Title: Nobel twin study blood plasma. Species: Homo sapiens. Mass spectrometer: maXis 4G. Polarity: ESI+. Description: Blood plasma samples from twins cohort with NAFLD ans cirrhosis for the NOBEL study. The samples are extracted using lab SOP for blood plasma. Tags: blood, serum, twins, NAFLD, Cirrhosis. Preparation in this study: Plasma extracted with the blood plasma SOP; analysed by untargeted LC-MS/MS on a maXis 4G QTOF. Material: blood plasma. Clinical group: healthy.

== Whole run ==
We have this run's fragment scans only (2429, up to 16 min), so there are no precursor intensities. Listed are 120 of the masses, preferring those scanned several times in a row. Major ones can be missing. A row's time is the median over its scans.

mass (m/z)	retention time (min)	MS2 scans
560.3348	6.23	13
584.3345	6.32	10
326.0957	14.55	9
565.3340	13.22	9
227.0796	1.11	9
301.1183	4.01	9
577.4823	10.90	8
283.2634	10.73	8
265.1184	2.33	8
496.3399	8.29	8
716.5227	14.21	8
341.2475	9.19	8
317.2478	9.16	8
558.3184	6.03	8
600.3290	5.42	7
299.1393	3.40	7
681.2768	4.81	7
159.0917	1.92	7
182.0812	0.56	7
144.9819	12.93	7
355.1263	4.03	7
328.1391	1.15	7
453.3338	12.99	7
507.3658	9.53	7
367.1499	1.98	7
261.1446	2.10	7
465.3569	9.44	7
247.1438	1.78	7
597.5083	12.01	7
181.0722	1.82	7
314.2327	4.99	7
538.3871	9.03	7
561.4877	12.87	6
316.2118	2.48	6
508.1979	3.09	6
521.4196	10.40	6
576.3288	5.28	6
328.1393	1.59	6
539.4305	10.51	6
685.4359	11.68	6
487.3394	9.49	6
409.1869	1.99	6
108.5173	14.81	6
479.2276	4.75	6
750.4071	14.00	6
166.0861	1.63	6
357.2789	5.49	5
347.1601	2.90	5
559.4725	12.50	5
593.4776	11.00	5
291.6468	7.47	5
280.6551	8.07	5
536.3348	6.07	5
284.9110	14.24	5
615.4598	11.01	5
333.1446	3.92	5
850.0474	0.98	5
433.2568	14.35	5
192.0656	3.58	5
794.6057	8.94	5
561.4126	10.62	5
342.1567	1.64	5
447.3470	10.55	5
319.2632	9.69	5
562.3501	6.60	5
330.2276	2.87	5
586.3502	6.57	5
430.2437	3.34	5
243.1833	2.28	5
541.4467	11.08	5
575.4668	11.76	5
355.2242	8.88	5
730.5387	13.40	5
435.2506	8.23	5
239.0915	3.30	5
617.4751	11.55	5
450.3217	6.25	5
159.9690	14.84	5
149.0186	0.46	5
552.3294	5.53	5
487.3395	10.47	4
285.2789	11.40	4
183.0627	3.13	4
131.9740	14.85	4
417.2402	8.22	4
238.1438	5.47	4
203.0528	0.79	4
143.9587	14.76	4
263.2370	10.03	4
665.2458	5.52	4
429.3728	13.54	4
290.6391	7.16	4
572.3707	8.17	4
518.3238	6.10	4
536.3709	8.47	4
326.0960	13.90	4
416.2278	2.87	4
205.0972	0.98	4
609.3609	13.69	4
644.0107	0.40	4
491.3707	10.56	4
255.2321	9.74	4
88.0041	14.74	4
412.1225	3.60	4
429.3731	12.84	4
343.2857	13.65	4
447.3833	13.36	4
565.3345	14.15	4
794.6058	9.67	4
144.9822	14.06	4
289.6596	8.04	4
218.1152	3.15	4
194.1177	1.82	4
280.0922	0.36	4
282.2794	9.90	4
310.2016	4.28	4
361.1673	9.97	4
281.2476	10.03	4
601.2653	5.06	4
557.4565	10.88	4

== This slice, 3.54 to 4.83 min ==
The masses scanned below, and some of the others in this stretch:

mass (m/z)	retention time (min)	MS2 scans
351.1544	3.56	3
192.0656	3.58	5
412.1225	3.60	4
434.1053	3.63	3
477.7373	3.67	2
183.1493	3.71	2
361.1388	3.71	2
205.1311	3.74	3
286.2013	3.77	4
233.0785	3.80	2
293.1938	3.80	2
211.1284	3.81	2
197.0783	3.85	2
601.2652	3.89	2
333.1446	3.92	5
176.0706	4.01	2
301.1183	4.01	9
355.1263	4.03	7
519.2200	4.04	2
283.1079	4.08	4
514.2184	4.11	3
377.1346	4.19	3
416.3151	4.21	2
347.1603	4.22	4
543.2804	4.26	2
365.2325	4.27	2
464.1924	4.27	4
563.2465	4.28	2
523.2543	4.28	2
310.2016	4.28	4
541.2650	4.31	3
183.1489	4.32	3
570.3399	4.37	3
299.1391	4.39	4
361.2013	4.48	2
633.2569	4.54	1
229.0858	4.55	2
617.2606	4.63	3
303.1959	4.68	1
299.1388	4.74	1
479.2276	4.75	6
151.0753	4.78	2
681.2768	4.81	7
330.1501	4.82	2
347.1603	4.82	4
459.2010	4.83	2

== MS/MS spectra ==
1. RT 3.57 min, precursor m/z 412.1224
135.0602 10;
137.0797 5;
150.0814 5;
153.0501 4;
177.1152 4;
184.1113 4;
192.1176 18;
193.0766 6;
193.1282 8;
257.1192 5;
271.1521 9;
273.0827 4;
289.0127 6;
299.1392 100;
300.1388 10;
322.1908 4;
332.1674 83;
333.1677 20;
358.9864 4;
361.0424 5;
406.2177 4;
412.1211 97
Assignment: Ion formula C19H23FNO6S+; adduct and structure open. This scan alone may not settle the call.

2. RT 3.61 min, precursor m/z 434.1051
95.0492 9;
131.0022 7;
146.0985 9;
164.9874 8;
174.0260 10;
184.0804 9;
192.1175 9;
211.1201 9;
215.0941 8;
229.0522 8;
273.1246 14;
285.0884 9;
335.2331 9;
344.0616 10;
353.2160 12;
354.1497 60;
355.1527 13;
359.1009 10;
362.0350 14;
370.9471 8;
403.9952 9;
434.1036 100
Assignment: Ion formula C19H22FNNaO6S+; adduct and structure open. This ion alone may not settle the call.

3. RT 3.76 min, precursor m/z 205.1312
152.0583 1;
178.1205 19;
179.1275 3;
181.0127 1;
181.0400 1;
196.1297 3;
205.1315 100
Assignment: Ion formula C10H18N2NaO+; adduct and structure open. (p = 0.94).
Peak formulas, by exact mass:
178.1205 C9H17NNaO+ (loss of HCN)
205.1315 C10H18N2NaO+ precursor

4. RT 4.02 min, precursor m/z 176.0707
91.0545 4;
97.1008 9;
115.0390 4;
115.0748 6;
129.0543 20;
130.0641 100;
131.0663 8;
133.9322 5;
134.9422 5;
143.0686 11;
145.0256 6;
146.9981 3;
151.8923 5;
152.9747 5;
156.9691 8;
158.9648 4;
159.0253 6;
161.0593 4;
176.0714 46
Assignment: C10H10NO2+; most likely C10H9NO2 as [M+H]+. No structure assigned. (p = 0.90).
Peak formulas, by exact mass:
91.0545 C7H7+ (loss of C3H3NO2)
130.0641 C9H8N+ (loss of CH2O2)
176.0714 C10H10NO2+ precursor
Candidates for C10H9NO2 [M+H]+, with the chance of each:
Indole-3-acetic acid, O=C(O)Cc1c[nH]c2ccccc12 (13%)
other (87%)

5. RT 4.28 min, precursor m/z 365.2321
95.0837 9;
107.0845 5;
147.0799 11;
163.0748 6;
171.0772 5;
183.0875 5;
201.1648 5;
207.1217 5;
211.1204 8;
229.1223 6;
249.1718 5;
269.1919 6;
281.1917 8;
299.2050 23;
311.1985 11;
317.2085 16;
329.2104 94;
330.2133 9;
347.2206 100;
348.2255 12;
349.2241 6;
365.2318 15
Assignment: Ion formula C21H33O5+; adduct and structure open. (p = 1.00).
Peak formulas, by exact mass:
107.0845 C8H11+
147.0799 C10H11O+
163.0748 C10H11O2+
207.1217 C9H19O5+ (loss of C12H14)
329.2104 C21H29O3+ (loss of 2 H2O)
347.2206 C21H31O4+ (loss of H2O)
365.2318 C21H33O5+ precursor
Candidates for C21H32O5 [M+H]+, with the chance of each:
Tetrahydrocortisone, CC12CCC(O)CC1CCC1C2C(=O)CC2(C)C1CCC2(O)C(=O)CO (26%)
other (74%)

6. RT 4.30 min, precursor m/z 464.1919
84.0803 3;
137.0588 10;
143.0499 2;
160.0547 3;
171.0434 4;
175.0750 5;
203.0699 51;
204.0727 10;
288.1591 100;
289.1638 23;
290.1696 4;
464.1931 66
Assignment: C23H30NO9+; most likely C23H29NO9 as [M+H]+. No structure assigned. (p = 0.96). Likely class: Organooxygen compounds.
Peak formulas, by exact mass:
137.0588 C8H9O2+
175.0750 C11H11O2+
203.0699 C12H11O3+
288.1591 C17H22NO3+ (loss of C6H8O6)
464.1931 C23H30NO9+ precursor
Candidates for C23H29NO9 [M+H]+, with the chance of each:
COc1cc(C=CC=CC(=O)N2CCCCC2)ccc1OC1OC(C(=O)O)C(O)C(O)C1O (in silico) (21%)
COc1ccc(C=CC=CC(=O)N2CCCCC2)cc1OC1OC(C(=O)O)C(O)C(O)C1O (in silico) (3%)
other (76%)

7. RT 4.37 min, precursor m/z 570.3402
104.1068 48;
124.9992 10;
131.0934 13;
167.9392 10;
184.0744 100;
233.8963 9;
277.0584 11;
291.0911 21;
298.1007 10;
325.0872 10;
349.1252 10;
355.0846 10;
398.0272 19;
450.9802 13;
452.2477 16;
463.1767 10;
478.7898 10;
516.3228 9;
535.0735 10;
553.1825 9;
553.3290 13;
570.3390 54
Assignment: Ion formula C26H53NO10P+; adduct and structure open. This scan alone may not settle the call.

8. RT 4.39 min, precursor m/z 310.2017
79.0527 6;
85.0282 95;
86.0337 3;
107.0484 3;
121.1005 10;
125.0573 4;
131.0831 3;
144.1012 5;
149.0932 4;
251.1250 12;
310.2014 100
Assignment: Ion formula C17H28NO4+; adduct and structure open. This scan alone may not settle the call. (p = 0.97).
Peak formulas, by exact mass:
85.0282 C4H5O2+
121.1005 C9H13+ (loss of C8H15NO4)
144.1012 C7H14NO2+ (loss of C10H14O2)
310.2014 C17H28NO4+ precursor

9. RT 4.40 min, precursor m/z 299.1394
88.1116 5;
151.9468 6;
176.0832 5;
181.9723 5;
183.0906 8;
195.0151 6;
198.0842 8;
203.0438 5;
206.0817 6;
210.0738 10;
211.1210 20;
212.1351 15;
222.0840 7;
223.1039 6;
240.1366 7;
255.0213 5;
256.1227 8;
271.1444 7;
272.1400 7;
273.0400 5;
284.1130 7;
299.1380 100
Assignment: Ion formula probably C17H19N2O3+.

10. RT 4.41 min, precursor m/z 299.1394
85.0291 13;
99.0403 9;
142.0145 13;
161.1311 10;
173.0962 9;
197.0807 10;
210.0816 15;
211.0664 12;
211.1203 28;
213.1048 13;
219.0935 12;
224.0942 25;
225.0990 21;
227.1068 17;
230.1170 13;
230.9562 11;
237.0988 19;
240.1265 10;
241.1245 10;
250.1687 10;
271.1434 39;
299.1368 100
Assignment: Mass differences fit CO to 271.1434. Tentative formulas, best first: C17H19N2O3+, score 0.30.

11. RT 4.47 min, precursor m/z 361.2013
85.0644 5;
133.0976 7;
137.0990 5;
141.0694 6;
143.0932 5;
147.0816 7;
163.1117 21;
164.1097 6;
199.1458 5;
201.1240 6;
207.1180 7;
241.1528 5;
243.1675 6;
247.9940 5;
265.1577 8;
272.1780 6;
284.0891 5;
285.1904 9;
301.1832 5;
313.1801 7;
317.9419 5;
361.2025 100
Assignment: Ion formula C21H29O5+; adduct and structure open.

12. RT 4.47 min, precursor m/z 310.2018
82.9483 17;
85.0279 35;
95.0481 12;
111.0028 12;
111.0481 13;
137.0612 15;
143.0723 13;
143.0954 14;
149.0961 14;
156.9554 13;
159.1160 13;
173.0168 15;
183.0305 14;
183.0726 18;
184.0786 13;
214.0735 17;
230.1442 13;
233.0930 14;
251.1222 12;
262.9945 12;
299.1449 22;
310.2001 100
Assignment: Ion formula probably C17H28NO4+.

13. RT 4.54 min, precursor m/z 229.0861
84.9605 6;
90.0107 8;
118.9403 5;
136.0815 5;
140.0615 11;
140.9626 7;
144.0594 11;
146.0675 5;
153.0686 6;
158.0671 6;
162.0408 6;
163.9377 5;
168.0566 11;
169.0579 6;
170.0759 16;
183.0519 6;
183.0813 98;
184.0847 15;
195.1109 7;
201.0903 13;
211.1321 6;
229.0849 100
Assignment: Ion formula probably C14H13O3+.

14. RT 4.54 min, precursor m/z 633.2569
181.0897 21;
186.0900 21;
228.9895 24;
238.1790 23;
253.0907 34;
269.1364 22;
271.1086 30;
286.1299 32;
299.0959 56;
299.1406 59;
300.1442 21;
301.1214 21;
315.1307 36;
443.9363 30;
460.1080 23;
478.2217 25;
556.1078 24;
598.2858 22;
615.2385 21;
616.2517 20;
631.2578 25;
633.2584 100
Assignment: Ion formula probably C33H37N4O9+. This spectrum alone may not be enough to confirm it. (p = 0.74).
Peak formulas, by exact mass:
186.0900 C10H10N4+•
238.1790 C14H24NO2+
253.0907 C9H17O8+
269.1364 C12H19N3O4+•
286.1299 C16H18N2O3+•
299.1406 C20H17N3+•
301.1214 C21H17O2+
478.2217 C28H32NO6+ (loss of C5H5N3O3)
616.2517 C33H36N4O8+•
633.2584 C33H37N4O9+ precursor

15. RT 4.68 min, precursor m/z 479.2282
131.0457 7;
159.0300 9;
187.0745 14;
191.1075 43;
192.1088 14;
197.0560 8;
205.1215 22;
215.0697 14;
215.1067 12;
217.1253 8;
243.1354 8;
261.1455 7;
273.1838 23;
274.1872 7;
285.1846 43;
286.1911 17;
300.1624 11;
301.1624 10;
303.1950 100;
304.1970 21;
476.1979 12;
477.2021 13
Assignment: Ion formula probably C25H35O9+. (p = 0.78).
Peak formulas, by exact mass:
187.0745 C12H11O2+
205.1215 C13H17O2+
215.0697 C13H11O3+
215.1067 C14H15O2+
273.1838 C18H25O2+
285.1846 C19H25O2+ (loss of C6H10O7)
303.1950 C19H27O3+ (loss of C6H8O6)
Candidates for C25H34O9 [M+H]+, with the chance of each:
4-Hadg, CC12CCC3C(CCC4=C(OC5OC(C(=O)O)C(O)C(O)C5O)C(=O)CCC43C)C1CCC2=O (15%)
other (85%)

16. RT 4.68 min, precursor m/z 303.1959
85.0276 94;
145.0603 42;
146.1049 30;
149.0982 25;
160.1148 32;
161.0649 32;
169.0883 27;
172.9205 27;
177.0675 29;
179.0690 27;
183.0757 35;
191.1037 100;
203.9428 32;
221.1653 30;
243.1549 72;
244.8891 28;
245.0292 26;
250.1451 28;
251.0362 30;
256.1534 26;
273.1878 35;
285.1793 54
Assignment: Unknown.

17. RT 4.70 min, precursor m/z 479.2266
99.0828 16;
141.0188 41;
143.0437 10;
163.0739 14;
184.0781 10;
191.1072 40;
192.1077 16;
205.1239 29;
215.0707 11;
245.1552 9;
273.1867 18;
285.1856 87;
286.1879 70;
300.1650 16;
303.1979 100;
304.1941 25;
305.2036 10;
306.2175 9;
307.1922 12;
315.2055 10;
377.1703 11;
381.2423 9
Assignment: Ion formula C25H35O9+; adduct and structure open. This scan alone may not settle the call.

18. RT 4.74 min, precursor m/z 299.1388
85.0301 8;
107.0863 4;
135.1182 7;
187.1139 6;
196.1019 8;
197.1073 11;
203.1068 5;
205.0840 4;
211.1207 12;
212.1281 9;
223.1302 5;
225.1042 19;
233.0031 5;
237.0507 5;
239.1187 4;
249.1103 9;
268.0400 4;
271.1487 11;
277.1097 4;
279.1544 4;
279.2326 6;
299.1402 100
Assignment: Ion formula probably C17H19N2O3+.

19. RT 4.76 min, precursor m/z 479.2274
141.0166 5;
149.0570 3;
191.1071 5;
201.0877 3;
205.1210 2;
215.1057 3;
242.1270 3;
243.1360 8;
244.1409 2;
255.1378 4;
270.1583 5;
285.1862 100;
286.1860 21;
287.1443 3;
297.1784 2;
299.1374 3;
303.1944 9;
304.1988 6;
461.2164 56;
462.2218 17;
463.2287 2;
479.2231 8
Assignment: Ion formula probably C25H35O9+. This scan alone may not settle the call.

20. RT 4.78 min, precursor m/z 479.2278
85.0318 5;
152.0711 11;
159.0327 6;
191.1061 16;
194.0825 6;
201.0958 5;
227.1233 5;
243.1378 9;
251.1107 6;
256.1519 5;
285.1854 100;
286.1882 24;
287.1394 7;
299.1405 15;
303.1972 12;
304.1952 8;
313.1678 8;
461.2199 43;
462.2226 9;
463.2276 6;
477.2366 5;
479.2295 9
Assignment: Ion formula probably C25H35O9+. This scan alone may not settle the call. (p = 0.90).
Peak formulas, by exact mass:
191.1061 C12H15O2+
243.1378 C16H19O2+
285.1854 C19H25O2+ (loss of C6H10O7)
479.2295 C25H35O9+ precursor
Candidates for C25H34O9 [M+H]+, with the chance of each:
4-methoxy-17beta-estradiol 3-O-(beta-glucuronate), COc1c(OC2OC(C(=O)O)C(O)C(O)C2O)ccc2c1CCC1C2CCC2(C)C(O)CCC12 (6%)
2-methoxy-17beta-estradiol 3-O-(beta-glucuronate), COc1cc2c(cc1OC1OC(C(=O)O)C(O)C(O)C1O)CCC1C2CCC2(C)C(O)CCC12 (5%)
other (89%)

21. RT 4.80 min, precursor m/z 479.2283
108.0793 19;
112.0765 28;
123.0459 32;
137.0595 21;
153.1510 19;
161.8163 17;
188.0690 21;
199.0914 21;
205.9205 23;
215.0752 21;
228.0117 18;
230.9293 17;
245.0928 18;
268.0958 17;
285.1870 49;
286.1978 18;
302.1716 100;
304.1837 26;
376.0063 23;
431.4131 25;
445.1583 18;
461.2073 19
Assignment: Ion formula probably C26H31N4O5+. This scan alone may not settle the call.

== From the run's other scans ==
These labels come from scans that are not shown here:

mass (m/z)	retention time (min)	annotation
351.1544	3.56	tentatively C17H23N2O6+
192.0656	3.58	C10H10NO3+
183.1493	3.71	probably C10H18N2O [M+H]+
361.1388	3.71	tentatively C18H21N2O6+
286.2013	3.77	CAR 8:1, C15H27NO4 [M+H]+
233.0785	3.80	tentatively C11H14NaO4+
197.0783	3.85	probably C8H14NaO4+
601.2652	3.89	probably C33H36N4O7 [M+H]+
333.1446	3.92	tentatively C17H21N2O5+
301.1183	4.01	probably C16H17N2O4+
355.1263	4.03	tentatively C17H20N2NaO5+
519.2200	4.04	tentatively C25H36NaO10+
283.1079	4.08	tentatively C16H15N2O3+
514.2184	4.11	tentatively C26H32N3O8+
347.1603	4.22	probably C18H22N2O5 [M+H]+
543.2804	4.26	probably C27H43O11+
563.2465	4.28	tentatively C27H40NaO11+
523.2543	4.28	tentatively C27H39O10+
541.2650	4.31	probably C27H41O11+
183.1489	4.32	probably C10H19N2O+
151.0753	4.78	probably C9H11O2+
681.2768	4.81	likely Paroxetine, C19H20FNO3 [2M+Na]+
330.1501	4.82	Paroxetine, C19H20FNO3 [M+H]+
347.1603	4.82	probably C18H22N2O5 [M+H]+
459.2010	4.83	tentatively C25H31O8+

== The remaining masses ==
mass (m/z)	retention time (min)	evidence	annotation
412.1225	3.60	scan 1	probably C19H23FNO6S+
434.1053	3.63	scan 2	probably C19H22FNNaO6S+
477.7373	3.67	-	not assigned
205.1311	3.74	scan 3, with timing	probably [M+Na]+ of the molecule that gives 183.1493 (C10H18N2O)
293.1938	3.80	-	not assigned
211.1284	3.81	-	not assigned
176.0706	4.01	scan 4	probably C10H9NO2 [M+H]+
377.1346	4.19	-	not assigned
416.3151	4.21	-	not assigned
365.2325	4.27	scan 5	C21H33O5+
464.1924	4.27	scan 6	probably C23H29NO9 [M+H]+
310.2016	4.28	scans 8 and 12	probably C17H28NO4+
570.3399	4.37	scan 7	probably C26H53NO10P+
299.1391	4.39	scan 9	tentatively C17H19N2O3+
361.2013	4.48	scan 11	probably C21H29O5+
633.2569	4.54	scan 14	tentatively C33H37N4O9+
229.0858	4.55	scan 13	tentatively C14H13O3+
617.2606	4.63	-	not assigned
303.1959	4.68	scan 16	not assigned
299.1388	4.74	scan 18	tentatively C17H19N2O3+
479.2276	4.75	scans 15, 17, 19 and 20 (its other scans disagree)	tentatively C25H35O9+

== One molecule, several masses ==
- At 3.71 min, 2 masses probably come from one molecule, C10H18N2O: 183.1493 [M+H]+ and 205.1311 [M+Na]+.